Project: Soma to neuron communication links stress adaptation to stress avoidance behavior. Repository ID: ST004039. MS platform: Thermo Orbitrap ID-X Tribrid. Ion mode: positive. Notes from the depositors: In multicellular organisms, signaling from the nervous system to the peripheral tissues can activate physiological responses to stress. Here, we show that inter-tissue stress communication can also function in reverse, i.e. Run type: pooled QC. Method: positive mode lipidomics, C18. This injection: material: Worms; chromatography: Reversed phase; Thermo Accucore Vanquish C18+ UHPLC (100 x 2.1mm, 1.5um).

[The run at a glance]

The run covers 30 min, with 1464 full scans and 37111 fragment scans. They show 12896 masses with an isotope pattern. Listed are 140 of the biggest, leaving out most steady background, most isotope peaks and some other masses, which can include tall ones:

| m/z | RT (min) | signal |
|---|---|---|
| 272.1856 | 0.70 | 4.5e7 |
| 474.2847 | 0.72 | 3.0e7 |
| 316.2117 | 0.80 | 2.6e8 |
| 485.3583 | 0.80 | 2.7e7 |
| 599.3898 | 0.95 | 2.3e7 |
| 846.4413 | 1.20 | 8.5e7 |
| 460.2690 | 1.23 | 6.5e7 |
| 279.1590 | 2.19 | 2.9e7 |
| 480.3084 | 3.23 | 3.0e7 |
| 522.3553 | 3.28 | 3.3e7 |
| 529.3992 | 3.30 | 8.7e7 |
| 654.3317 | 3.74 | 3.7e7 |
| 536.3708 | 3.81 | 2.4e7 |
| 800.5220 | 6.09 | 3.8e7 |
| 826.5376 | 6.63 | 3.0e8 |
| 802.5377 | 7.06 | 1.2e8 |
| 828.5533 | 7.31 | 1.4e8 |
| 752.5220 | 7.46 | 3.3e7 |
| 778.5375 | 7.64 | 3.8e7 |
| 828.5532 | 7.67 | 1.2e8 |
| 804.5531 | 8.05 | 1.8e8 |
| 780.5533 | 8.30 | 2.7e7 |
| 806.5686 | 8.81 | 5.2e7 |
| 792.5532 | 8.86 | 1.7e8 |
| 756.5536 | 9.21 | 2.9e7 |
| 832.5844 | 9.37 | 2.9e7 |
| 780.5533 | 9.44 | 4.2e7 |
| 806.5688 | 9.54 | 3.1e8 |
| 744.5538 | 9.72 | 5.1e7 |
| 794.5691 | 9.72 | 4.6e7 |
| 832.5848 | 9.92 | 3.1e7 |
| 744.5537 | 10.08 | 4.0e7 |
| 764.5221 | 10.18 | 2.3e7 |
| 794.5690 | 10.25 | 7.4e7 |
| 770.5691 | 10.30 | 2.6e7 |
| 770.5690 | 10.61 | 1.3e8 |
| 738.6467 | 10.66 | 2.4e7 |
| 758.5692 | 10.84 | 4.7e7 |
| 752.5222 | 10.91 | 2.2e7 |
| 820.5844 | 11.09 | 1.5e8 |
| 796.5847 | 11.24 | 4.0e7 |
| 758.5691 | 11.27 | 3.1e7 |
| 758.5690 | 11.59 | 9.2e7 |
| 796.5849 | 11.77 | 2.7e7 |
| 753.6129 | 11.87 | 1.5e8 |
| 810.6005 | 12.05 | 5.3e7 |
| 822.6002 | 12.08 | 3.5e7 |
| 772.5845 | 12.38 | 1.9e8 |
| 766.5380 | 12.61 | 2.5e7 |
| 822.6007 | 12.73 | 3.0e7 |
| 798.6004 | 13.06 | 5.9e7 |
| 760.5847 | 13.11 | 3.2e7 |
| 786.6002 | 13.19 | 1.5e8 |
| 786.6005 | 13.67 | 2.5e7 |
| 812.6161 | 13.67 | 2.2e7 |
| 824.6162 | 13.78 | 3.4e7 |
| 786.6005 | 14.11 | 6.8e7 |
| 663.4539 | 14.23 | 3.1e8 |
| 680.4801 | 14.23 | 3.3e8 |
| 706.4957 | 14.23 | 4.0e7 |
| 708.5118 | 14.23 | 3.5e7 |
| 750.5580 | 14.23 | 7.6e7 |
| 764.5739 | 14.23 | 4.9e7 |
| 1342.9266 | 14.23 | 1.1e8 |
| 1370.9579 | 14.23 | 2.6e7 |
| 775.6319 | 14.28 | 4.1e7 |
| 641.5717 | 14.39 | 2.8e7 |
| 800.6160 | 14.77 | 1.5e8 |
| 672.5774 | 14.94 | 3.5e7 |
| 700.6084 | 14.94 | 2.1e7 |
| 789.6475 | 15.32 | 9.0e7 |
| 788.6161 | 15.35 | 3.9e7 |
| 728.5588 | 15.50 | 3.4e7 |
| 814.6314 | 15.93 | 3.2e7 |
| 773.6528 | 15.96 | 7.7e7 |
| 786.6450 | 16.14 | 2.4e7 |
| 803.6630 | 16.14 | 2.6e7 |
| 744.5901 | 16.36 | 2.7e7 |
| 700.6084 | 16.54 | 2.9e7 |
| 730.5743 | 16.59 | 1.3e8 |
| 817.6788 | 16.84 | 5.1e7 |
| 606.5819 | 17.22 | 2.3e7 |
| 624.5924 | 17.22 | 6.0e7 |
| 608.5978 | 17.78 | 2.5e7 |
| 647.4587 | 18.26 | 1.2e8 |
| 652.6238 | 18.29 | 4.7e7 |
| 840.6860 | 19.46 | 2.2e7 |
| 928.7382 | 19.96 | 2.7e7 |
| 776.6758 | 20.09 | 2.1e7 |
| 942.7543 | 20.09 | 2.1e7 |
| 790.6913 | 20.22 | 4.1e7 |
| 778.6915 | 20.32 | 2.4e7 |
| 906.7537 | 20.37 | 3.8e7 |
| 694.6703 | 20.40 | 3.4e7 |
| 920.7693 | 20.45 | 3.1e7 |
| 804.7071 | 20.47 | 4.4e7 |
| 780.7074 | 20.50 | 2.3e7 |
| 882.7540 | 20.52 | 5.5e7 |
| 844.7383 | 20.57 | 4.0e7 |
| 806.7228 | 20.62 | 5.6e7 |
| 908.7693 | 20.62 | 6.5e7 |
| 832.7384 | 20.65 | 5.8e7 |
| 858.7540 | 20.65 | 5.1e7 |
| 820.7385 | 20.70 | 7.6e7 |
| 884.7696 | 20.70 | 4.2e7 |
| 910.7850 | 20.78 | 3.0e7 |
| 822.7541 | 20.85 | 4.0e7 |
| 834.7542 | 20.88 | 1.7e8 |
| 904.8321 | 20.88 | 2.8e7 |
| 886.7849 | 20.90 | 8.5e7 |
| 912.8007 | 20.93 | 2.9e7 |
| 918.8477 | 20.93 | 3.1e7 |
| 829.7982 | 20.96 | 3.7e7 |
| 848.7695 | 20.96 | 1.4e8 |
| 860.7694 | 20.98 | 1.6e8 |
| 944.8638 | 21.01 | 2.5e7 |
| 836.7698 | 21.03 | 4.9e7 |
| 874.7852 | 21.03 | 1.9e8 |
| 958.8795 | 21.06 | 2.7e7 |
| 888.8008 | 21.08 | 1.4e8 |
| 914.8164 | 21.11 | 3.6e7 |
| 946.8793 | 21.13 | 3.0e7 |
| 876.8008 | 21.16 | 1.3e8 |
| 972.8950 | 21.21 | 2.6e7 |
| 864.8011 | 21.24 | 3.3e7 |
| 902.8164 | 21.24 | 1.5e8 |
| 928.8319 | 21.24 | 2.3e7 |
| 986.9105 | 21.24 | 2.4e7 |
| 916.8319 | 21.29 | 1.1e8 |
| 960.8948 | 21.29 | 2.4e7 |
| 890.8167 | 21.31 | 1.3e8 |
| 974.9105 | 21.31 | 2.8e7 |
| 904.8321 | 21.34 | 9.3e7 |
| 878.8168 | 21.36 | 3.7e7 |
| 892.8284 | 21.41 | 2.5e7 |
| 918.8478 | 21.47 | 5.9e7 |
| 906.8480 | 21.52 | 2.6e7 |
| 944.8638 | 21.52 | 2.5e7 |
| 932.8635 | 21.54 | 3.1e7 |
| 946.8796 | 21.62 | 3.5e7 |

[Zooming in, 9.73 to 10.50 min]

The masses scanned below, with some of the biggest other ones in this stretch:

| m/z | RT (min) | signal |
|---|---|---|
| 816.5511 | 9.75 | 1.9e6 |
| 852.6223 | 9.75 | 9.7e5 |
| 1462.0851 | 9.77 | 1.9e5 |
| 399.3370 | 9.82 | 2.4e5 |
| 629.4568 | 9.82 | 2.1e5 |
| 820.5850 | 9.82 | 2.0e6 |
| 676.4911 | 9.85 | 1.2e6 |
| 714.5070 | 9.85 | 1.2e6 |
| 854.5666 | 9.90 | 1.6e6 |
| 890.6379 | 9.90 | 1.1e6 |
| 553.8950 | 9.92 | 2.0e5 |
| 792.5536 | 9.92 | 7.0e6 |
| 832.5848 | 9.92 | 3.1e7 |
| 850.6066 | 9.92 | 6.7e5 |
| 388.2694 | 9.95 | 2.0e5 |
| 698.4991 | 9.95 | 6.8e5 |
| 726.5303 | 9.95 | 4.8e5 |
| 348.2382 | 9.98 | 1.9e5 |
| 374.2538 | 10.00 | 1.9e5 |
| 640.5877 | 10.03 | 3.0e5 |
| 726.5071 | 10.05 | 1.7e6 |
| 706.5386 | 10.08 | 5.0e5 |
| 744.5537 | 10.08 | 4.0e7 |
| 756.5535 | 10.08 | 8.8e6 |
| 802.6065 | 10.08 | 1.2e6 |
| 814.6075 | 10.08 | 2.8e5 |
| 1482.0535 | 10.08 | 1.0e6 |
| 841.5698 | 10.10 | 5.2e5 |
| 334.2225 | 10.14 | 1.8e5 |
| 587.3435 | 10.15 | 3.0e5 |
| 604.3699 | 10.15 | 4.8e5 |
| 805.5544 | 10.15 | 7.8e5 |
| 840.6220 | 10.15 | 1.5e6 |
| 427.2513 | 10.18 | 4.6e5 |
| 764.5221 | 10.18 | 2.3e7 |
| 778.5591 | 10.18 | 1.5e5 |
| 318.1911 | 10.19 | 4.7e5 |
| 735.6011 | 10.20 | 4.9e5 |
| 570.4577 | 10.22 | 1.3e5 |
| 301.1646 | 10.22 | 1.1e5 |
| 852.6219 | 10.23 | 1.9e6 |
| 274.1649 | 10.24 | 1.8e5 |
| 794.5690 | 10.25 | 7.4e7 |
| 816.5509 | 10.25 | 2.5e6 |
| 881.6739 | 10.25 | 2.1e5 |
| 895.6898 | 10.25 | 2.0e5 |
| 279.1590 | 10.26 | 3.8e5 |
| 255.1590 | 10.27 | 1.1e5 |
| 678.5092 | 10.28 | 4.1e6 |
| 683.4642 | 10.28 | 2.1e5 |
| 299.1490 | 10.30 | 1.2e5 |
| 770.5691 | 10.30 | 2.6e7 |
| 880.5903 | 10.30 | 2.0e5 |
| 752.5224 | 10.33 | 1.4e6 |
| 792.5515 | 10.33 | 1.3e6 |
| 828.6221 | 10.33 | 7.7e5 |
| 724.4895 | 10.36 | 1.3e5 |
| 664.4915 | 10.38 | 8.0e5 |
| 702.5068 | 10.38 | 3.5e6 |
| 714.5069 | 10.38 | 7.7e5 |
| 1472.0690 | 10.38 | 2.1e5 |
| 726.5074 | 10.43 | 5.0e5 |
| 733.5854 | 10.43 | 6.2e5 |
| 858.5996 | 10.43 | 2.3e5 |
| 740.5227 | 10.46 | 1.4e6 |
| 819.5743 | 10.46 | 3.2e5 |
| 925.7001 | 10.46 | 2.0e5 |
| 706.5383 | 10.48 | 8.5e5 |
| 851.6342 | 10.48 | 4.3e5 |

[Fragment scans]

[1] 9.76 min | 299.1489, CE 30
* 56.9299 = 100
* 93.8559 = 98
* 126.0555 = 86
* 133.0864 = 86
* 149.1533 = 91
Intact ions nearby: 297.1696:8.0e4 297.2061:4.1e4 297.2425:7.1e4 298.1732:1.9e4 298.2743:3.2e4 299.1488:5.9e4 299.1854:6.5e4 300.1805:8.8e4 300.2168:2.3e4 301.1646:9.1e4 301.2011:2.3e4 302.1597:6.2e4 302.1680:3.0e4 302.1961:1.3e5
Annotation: Tentative composition C15H23O6+. Another ion of the same compound would help confirm this. Much of the strong signal is not assigned to this ion. The spectrum may be mixed.

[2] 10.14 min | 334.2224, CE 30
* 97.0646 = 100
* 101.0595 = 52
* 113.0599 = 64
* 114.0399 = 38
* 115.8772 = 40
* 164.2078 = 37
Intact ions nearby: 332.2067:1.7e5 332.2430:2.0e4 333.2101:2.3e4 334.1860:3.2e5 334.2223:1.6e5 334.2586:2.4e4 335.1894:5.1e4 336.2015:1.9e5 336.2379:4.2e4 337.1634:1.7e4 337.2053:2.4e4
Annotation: Composition C16H32NO6+; not identified further. (p = 0.95).
Peaks:
113.0599 = C6H9O2+
101.0595 = C5H9O2+
97.0646 = C6H9O+

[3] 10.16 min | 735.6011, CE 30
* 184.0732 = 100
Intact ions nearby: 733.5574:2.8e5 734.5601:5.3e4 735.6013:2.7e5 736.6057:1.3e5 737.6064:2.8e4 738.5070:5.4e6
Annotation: Composition C40H84N2O7P+; not identified further. (p = 0.93). Class: Glycerophospholipids.
Peaks:
184.0732 = C5H15NO4P+

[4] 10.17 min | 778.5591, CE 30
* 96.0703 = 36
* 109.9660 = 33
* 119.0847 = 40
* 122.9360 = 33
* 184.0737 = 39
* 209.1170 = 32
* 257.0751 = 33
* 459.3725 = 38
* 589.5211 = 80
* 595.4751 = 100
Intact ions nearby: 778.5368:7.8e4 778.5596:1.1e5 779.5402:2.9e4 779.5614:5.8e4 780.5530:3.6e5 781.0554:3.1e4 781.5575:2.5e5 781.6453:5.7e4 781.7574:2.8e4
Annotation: [M+NH4]+ of PG 35:2, C41H77O10P (rule-based lipid annotation).
Peaks:
209.1170 = C12H17O3+
119.0847 = C9H11+

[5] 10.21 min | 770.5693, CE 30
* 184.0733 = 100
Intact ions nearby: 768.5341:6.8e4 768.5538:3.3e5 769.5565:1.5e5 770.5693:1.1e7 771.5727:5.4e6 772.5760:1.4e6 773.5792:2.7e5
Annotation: C43H81NO8P+; most likely C43H80NO8P as [M+H]+. No structure assigned. (p = 0.98). Class: Glycerophospholipids.
Peaks:
184.0733 = C5H15NO4P+

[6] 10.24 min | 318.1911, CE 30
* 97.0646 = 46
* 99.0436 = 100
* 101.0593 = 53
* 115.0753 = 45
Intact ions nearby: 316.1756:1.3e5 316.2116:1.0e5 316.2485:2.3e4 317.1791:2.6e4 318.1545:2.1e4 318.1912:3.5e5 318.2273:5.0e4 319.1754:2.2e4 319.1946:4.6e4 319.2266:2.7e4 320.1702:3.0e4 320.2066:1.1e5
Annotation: Composition C15H28NO6+; not identified further. (p = 0.95).
Peaks:
115.0753 = C6H11O2+
101.0593 = C5H9O2+
99.0436 = C5H7O2+
97.0646 = C6H9O+

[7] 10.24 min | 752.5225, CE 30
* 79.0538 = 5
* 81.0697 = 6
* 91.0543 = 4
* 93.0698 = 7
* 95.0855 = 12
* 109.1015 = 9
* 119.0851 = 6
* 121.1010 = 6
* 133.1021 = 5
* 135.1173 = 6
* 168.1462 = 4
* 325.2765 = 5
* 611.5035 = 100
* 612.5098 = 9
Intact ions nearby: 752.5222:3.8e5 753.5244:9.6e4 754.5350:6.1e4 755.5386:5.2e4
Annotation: PE 37:5, C42H74NO8P, [M+H]+; phosphatidylethanolamine by its class-specific fragments.
Peaks:
611.5035 = C40H67O4+
135.1173 = C10H15+
121.1010 = C9H13+
119.0851 = C9H11+
109.1015 = C8H13+
95.0855 = C7H11+
93.0698 = C7H9+
91.0543 = C7H7+
81.0697 = C6H9+
79.0538 = C6H7+

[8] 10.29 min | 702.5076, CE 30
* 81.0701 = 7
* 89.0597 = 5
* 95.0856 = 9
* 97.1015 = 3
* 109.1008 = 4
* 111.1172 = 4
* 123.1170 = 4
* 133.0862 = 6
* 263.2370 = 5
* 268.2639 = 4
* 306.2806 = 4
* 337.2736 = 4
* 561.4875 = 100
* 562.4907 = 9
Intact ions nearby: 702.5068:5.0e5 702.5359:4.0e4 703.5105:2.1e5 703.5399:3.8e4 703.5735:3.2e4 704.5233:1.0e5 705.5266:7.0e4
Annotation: [M+H]+ of PE 33:2, C38H72NO8P (rule-based lipid annotation). Sum composition; the individual chains are not resolved.
Peaks:
561.4875 = C36H65O4+
337.2736 = C21H37O3+
263.2370 = C18H31O+
123.1170 = C9H15+
109.1008 = C8H13+
95.0856 = C7H11+
81.0701 = C6H9+

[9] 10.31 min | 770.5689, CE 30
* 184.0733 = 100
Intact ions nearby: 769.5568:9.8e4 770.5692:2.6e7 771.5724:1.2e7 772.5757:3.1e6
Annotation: C43H81NO8P+; most likely C43H80NO8P as [M+H]+. No structure assigned. (p = 0.98). Class: Glycerophospholipids.
Peaks:
184.0733 = C5H15NO4P+

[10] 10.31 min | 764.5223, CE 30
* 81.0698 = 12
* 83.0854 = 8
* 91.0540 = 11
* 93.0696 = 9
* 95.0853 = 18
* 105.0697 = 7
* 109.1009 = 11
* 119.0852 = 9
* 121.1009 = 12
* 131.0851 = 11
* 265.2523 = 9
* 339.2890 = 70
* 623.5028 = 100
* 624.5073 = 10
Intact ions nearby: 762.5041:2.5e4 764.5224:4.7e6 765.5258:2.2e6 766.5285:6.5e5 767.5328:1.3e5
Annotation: phosphatidylethanolamine; PE 38:6; C43H74NO8P; [M+H]+.
Peaks:
623.5028 = C41H67O4+
339.2890 = C21H39O3+
265.2523 = C18H33O+
131.0851 = C10H11+
121.1009 = C9H13+
119.0852 = C9H11+
109.1009 = C8H13+
105.0697 = C8H9+
95.0853 = C7H11+
93.0696 = C7H9+
91.0540 = C7H7+
83.0854 = C6H11+
81.0698 = C6H9+

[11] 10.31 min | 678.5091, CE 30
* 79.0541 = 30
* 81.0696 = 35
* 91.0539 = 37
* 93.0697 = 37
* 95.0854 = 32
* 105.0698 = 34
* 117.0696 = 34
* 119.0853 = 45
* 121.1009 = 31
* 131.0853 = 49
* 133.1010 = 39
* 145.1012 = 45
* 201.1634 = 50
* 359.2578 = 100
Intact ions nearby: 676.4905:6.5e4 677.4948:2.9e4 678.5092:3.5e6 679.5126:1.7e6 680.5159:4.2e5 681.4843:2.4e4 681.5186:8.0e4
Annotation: Tentative composition C43H68NO5+.
Peaks:
359.2578 = C23H35O3+
201.1634 = C15H21+
145.1012 = C11H13+
133.1010 = C10H13+
131.0853 = C10H11+
121.1009 = C9H13+
119.0853 = C9H11+
117.0696 = C9H9+
105.0698 = C8H9+
95.0854 = C7H11+
93.0697 = C7H9+
91.0539 = C7H7+
81.0696 = C6H9+
79.0541 = C6H7+

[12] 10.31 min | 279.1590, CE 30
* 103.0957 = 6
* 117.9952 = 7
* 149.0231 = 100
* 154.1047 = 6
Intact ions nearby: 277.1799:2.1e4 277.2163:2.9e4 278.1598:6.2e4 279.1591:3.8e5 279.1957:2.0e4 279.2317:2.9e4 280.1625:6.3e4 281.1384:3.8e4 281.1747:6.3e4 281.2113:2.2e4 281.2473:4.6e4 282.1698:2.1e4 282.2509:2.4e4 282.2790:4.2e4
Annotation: Composition C16H23O4+; not identified further. (p = 1.00). Class: Benzene and substituted derivatives.
Peaks:
149.0231 = C8H5O3+
Chance of each structure for C16H22O4 [M+H]+:
Dibutyl phthalate, CCCCOC(=O)c1ccccc1C(=O)OCCCC, p=26%
Diisobutyl phthalate, CC(C)COC(=O)c1ccccc1C(=O)OCC(C)C, p=5%
Octyl hydrogen phthalate, CCCCCCCCOC(=O)c1ccccc1C(=O)O, p=4%
MEHP, CCCCC(CC)COC(=O)c1ccccc1C(=O)O, p=4%
none of these, p=61%

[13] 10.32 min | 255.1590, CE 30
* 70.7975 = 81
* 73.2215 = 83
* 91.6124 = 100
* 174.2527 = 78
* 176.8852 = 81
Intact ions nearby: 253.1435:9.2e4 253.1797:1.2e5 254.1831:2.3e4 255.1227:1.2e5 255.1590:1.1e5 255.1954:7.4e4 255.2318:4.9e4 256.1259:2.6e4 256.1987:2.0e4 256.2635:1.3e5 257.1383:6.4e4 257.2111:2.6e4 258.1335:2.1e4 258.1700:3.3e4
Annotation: Tentative composition C14H23O4+. This scan alone may not settle the call. Much of the strong signal is not assigned to this ion. The spectrum may be mixed.

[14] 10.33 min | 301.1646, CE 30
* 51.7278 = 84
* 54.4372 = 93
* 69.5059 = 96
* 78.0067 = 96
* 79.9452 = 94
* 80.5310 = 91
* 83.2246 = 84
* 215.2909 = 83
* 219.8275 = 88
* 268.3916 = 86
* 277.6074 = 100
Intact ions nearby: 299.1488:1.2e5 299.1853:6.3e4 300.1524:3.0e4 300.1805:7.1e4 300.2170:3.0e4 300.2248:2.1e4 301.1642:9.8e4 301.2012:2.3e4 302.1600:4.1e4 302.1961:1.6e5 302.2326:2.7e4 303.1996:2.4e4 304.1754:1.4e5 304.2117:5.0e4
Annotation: Tentative composition C15H25O6+. Another ion of the same compound would help confirm this. Much of the strong signal is not assigned to this ion.

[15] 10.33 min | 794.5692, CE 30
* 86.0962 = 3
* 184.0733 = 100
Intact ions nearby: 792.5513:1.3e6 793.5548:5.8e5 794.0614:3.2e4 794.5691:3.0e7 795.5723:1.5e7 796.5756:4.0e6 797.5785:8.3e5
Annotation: C45H81NO8P+; most likely C45H80NO8P as [M+H]+. No structure assigned. (p = 1.00). Class: Glycerophospholipids.
Peaks:
184.0733 = C5H15NO4P+

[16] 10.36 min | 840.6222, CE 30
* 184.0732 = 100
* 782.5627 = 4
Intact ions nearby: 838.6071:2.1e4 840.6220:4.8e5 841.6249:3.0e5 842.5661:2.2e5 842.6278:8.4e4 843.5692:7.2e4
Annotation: Tentative composition C46H87N3O8P+. Another ion of the same compound would help confirm this. (p = 0.69).
Peaks:
184.0732 = C5H15NO4P+

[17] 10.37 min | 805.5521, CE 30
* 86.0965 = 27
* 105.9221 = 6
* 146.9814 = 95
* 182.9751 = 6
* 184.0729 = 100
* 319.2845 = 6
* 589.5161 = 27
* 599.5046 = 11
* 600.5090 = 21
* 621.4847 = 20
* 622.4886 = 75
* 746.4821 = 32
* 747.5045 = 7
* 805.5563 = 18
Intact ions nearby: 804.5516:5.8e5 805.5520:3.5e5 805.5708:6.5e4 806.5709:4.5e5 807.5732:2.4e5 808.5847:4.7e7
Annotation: Composition C44H80NNaO8P+; not identified further. (p = 0.94) Class: Glycerophospholipids. The selected precursor is its M+1 isotope peak.

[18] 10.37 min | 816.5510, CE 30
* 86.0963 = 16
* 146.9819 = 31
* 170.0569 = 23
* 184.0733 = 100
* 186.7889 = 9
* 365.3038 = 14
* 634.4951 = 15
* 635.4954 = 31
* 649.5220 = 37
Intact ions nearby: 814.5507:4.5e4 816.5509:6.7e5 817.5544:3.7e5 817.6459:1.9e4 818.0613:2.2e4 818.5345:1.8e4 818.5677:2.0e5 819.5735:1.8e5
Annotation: Appears at about the same time as scan 15, and together they fit one molecule, C45H80NO8P, as [M+H]+ there and [M+Na]+ here. That would make the ion C45H80NNaO8P+.
Peaks:
365.3038 = C23H41O3+
146.9819 = C2H5NaO4P+
86.0963 = C5H12N+

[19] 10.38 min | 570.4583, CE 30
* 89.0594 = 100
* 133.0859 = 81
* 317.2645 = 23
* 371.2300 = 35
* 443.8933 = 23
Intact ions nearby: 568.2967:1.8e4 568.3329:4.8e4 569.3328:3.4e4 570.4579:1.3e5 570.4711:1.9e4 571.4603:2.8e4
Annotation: C29H64NO9+; most likely C29H60O9 as [M+NH4]+. No structure assigned. (p = 0.86). Class: Organooxygen compounds. This scan alone may not settle the call.
Peaks:
133.0859 = C6H13O3+
89.0594 = C4H9O2+
Chance of each structure for C29H60O9 [M+NH4]+:
CCCCCCCCCCCCCOCCOCCOCCOCCOCCOCCOCCOCCO, p=29%
CC(C)CCCCCCCCCCOCCOCCOCCOCCOCCOCCOCCOCCO, p=4%
CCCCCCCCCCCCOCC(C)OCCOCCOCCOCCOCCOCCOCCO, p=3%
none of these, p=64%

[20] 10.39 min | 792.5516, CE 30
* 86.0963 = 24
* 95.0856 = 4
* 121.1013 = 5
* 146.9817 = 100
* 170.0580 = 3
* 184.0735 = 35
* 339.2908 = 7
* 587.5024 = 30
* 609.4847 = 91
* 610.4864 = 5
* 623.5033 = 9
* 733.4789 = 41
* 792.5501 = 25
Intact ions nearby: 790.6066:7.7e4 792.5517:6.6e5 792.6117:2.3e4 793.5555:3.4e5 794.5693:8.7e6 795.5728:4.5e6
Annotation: Tentative composition C43H80NNaO8P+. (p = 0.57).
Peaks:
792.5501 = C43H80NNaO8P+ precursor
623.5033 = C41H67O4+
587.5024 = C38H67O4+
146.9817 = C2H5NaO4P+
121.1013 = C9H13+
86.0963 = C5H12N+

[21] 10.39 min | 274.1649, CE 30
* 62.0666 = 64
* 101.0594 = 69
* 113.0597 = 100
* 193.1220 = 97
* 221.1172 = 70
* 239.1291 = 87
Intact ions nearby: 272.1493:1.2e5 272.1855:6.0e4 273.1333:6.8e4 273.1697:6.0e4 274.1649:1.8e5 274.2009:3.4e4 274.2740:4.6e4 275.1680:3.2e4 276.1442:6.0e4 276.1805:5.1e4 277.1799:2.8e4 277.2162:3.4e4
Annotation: C13H24NO5+; most likely C13H20O5 as [M+NH4]+. No structure assigned. (p = 0.96).
Peaks:
221.1172 = C13H17O3+ (2 H2O + NH3 lost)
193.1220 = C12H17O2+
113.0597 = C6H9O2+
101.0594 = C5H9O2+

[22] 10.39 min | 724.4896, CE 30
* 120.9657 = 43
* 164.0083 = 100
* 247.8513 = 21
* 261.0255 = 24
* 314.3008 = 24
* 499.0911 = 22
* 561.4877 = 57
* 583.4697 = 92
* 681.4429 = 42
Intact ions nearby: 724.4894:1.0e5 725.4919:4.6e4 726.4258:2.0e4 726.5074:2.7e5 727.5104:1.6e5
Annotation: Appears at about the same time as scan 8, and the two masses fit one molecule, C38H72NO8P, as [M+H]+ there and [M+Na]+ here. So this ion is probably C38H72NNaO8P+.
Peaks:
561.4877 = C36H65O4+
164.0083 = C2H8NNaO4P+

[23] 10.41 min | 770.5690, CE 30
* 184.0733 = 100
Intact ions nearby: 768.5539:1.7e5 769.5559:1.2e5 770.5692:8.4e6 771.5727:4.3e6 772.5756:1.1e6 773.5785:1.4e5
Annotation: C43H81NO8P+; most likely C43H80NO8P as [M+H]+. No structure assigned. (p = 0.98). Class: Glycerophospholipids.
Peaks:
184.0733 = C5H15NO4P+

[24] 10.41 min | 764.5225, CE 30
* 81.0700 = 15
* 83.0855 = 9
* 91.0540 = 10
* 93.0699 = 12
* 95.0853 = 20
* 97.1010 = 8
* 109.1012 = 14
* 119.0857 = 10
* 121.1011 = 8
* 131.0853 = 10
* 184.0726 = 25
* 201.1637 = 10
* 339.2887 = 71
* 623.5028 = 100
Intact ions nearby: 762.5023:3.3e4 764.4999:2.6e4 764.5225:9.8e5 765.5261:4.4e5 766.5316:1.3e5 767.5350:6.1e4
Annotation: Composition C43H75NO8P+; not identified further. (p = 1.00). Class: Glycerophospholipids.
Peaks:
623.5028 = C41H67O4+
339.2887 = C21H39O3+
201.1637 = C15H21+
184.0726 = C5H15NO4P+
131.0853 = C10H11+
121.1011 = C9H13+
119.0857 = C9H11+
109.1012 = C8H13+
97.1010 = C7H13+
95.0853 = C7H11+
93.0699 = C7H9+
91.0540 = C7H7+
83.0855 = C6H11+
81.0700 = C6H9+

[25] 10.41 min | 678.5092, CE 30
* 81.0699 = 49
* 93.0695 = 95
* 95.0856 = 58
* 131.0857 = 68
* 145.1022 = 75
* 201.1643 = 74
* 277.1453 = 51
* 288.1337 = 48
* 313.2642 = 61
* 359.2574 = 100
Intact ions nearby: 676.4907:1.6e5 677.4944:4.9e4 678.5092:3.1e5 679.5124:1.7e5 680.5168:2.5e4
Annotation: Composition C43H68NO5+; not identified further. (p = 0.96). Class: Glycerolipids. This scan alone may not settle the call.
Peaks:
359.2574 = C23H35O3+
277.1453 = C19H19NO+•
201.1643 = C15H21+
131.0857 = C10H11+
95.0856 = C7H11+
93.0695 = C7H9+
81.0699 = C6H9+

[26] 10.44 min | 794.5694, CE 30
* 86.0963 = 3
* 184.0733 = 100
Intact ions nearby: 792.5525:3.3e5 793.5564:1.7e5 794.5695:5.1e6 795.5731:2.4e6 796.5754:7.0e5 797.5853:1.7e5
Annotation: C45H81NO8P+; most likely C45H80NO8P as [M+H]+. No structure assigned. (p = 1.00). Class: Glycerophospholipids.
Peaks:
184.0733 = C5H15NO4P+

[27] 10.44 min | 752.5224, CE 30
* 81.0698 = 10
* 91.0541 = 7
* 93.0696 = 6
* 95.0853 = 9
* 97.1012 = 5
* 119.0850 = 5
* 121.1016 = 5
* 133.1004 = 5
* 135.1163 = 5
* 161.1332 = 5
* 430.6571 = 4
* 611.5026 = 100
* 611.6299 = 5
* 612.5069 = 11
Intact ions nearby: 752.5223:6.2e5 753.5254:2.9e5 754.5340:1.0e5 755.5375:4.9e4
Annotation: PE 37:5, C42H74NO8P, [M+H]+; phosphatidylethanolamine by its class-specific fragments.
Peaks:
611.5026 = C40H67O4+
161.1332 = C12H17+
135.1163 = C10H15+
133.1004 = C10H13+
121.1016 = C9H13+
119.0850 = C9H11+
97.1012 = C7H13+
95.0853 = C7H11+
93.0696 = C7H9+
91.0541 = C7H7+
81.0698 = C6H9+

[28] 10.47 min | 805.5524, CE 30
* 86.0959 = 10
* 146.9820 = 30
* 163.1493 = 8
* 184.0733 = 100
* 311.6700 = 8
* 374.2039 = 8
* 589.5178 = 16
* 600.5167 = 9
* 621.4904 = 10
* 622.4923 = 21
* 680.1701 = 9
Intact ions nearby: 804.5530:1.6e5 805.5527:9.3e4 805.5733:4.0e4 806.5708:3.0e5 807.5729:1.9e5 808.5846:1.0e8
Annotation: Tentative composition C44H80NNaO8P+. The selected precursor is its M+1 isotope peak. (p = 0.82)

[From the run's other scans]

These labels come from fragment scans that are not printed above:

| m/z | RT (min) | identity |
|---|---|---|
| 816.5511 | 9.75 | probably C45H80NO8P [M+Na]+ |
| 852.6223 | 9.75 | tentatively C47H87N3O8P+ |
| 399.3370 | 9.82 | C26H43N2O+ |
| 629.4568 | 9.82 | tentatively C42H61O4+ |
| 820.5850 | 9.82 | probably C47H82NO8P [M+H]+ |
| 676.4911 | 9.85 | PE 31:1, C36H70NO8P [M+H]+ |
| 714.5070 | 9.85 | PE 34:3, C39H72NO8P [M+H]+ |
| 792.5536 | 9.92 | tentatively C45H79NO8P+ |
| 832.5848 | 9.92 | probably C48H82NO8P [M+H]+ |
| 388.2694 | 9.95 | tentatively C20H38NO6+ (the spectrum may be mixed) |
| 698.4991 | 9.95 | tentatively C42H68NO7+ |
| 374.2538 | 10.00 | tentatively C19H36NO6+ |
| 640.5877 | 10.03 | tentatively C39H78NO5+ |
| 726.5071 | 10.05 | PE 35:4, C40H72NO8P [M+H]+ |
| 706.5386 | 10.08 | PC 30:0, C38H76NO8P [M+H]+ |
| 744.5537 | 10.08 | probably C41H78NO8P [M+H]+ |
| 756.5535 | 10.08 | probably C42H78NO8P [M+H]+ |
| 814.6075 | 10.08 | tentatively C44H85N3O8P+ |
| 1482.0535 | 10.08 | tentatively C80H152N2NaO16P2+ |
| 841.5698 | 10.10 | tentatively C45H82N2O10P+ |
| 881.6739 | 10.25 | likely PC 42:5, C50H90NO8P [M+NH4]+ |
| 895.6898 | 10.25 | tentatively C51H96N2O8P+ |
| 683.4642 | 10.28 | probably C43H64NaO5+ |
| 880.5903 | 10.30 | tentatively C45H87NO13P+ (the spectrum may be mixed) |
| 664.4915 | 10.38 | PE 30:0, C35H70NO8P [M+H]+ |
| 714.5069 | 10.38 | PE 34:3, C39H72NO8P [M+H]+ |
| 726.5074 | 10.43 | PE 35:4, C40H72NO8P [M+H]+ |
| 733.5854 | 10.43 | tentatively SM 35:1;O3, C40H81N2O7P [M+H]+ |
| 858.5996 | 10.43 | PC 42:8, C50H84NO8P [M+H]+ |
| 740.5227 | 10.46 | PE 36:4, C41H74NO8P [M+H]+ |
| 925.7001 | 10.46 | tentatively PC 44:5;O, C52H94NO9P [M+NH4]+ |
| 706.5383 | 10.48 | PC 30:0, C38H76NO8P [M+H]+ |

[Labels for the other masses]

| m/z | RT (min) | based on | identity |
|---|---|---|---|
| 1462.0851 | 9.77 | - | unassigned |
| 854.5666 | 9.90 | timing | probably [M+Na]+ of the molecule that gives 832.5848 (C48H82NO8P) |
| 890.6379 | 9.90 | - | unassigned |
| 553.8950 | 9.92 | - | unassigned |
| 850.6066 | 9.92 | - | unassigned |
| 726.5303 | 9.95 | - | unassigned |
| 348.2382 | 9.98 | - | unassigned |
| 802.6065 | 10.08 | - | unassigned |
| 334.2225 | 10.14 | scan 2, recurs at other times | C16H32NO6+ (perhaps background, or a peak's tail) |
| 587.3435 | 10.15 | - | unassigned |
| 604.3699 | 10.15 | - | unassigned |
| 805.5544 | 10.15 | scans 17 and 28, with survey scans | probably an isotope peak of 804.5510 |
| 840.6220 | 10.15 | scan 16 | tentatively C46H87N3O8P+ |
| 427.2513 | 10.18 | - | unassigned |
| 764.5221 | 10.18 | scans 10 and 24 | PE 38:6, C43H74NO8P [M+H]+ |
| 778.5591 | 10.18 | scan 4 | PG 35:2 or its isomer BMP, C41H77O10P [M+NH4]+ |
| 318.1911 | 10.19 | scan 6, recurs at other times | C15H28NO6+ (perhaps background, or a peak's tail) |
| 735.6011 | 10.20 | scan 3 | C40H84N2O7P+ |
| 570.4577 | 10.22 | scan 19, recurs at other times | probably C29H60O9 [M+NH4]+ (perhaps background, or a peak's tail) |
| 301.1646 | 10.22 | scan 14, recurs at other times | tentatively C15H25O6+ (the spectrum may be mixed) (perhaps background, or a peak's tail) |
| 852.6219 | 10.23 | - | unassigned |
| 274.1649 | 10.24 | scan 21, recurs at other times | probably C13H20O5 [M+NH4]+ (perhaps background, or a peak's tail) |
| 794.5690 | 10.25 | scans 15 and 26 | probably C45H80NO8P [M+H]+ |
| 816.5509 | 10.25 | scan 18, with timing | probably [M+Na]+ of the molecule that gives 794.5690 (C45H80NO8P) |
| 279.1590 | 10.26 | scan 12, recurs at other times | C16H23O4+ (perhaps background, or a peak's tail) |
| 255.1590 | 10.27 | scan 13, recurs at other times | tentatively C14H23O4+ (the spectrum may be mixed) (perhaps background, or a peak's tail) |
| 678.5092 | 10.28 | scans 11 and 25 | tentatively C43H68NO5+ |
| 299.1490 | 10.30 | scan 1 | tentatively C15H23O6+ (the spectrum may be mixed) |
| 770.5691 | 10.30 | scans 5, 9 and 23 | probably C43H80NO8P [M+H]+ |
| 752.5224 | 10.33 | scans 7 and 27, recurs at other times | PE 37:5, C42H74NO8P [M+H]+ (perhaps background, or a peak's tail) |
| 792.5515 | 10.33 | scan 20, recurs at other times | tentatively C43H80NNaO8P+ (perhaps background, or a peak's tail) |
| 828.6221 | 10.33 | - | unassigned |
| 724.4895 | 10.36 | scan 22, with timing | probably [M+Na]+ of the molecule that gives 702.5068 (PE 33:2) |
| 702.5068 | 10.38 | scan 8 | PE 33:2, C38H72NO8P [M+H]+ |
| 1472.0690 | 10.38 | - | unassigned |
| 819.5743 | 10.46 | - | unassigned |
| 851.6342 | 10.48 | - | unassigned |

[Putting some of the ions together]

- At 9.92 min, 2 masses probably come from one molecule, C48H82NO8P: 832.5848 [M+H]+ and 854.5666 [M+Na]+.
- At 10.25 min, 2 masses probably come from one molecule, C45H80NO8P: 794.5690 [M+H]+ and 816.5509 [M+Na]+.
- At 10.38 min, 2 masses probably come from one molecule, PE 33:2 (C38H72NO8P): 702.5068 [M+H]+ and 724.4895 [M+Na]+.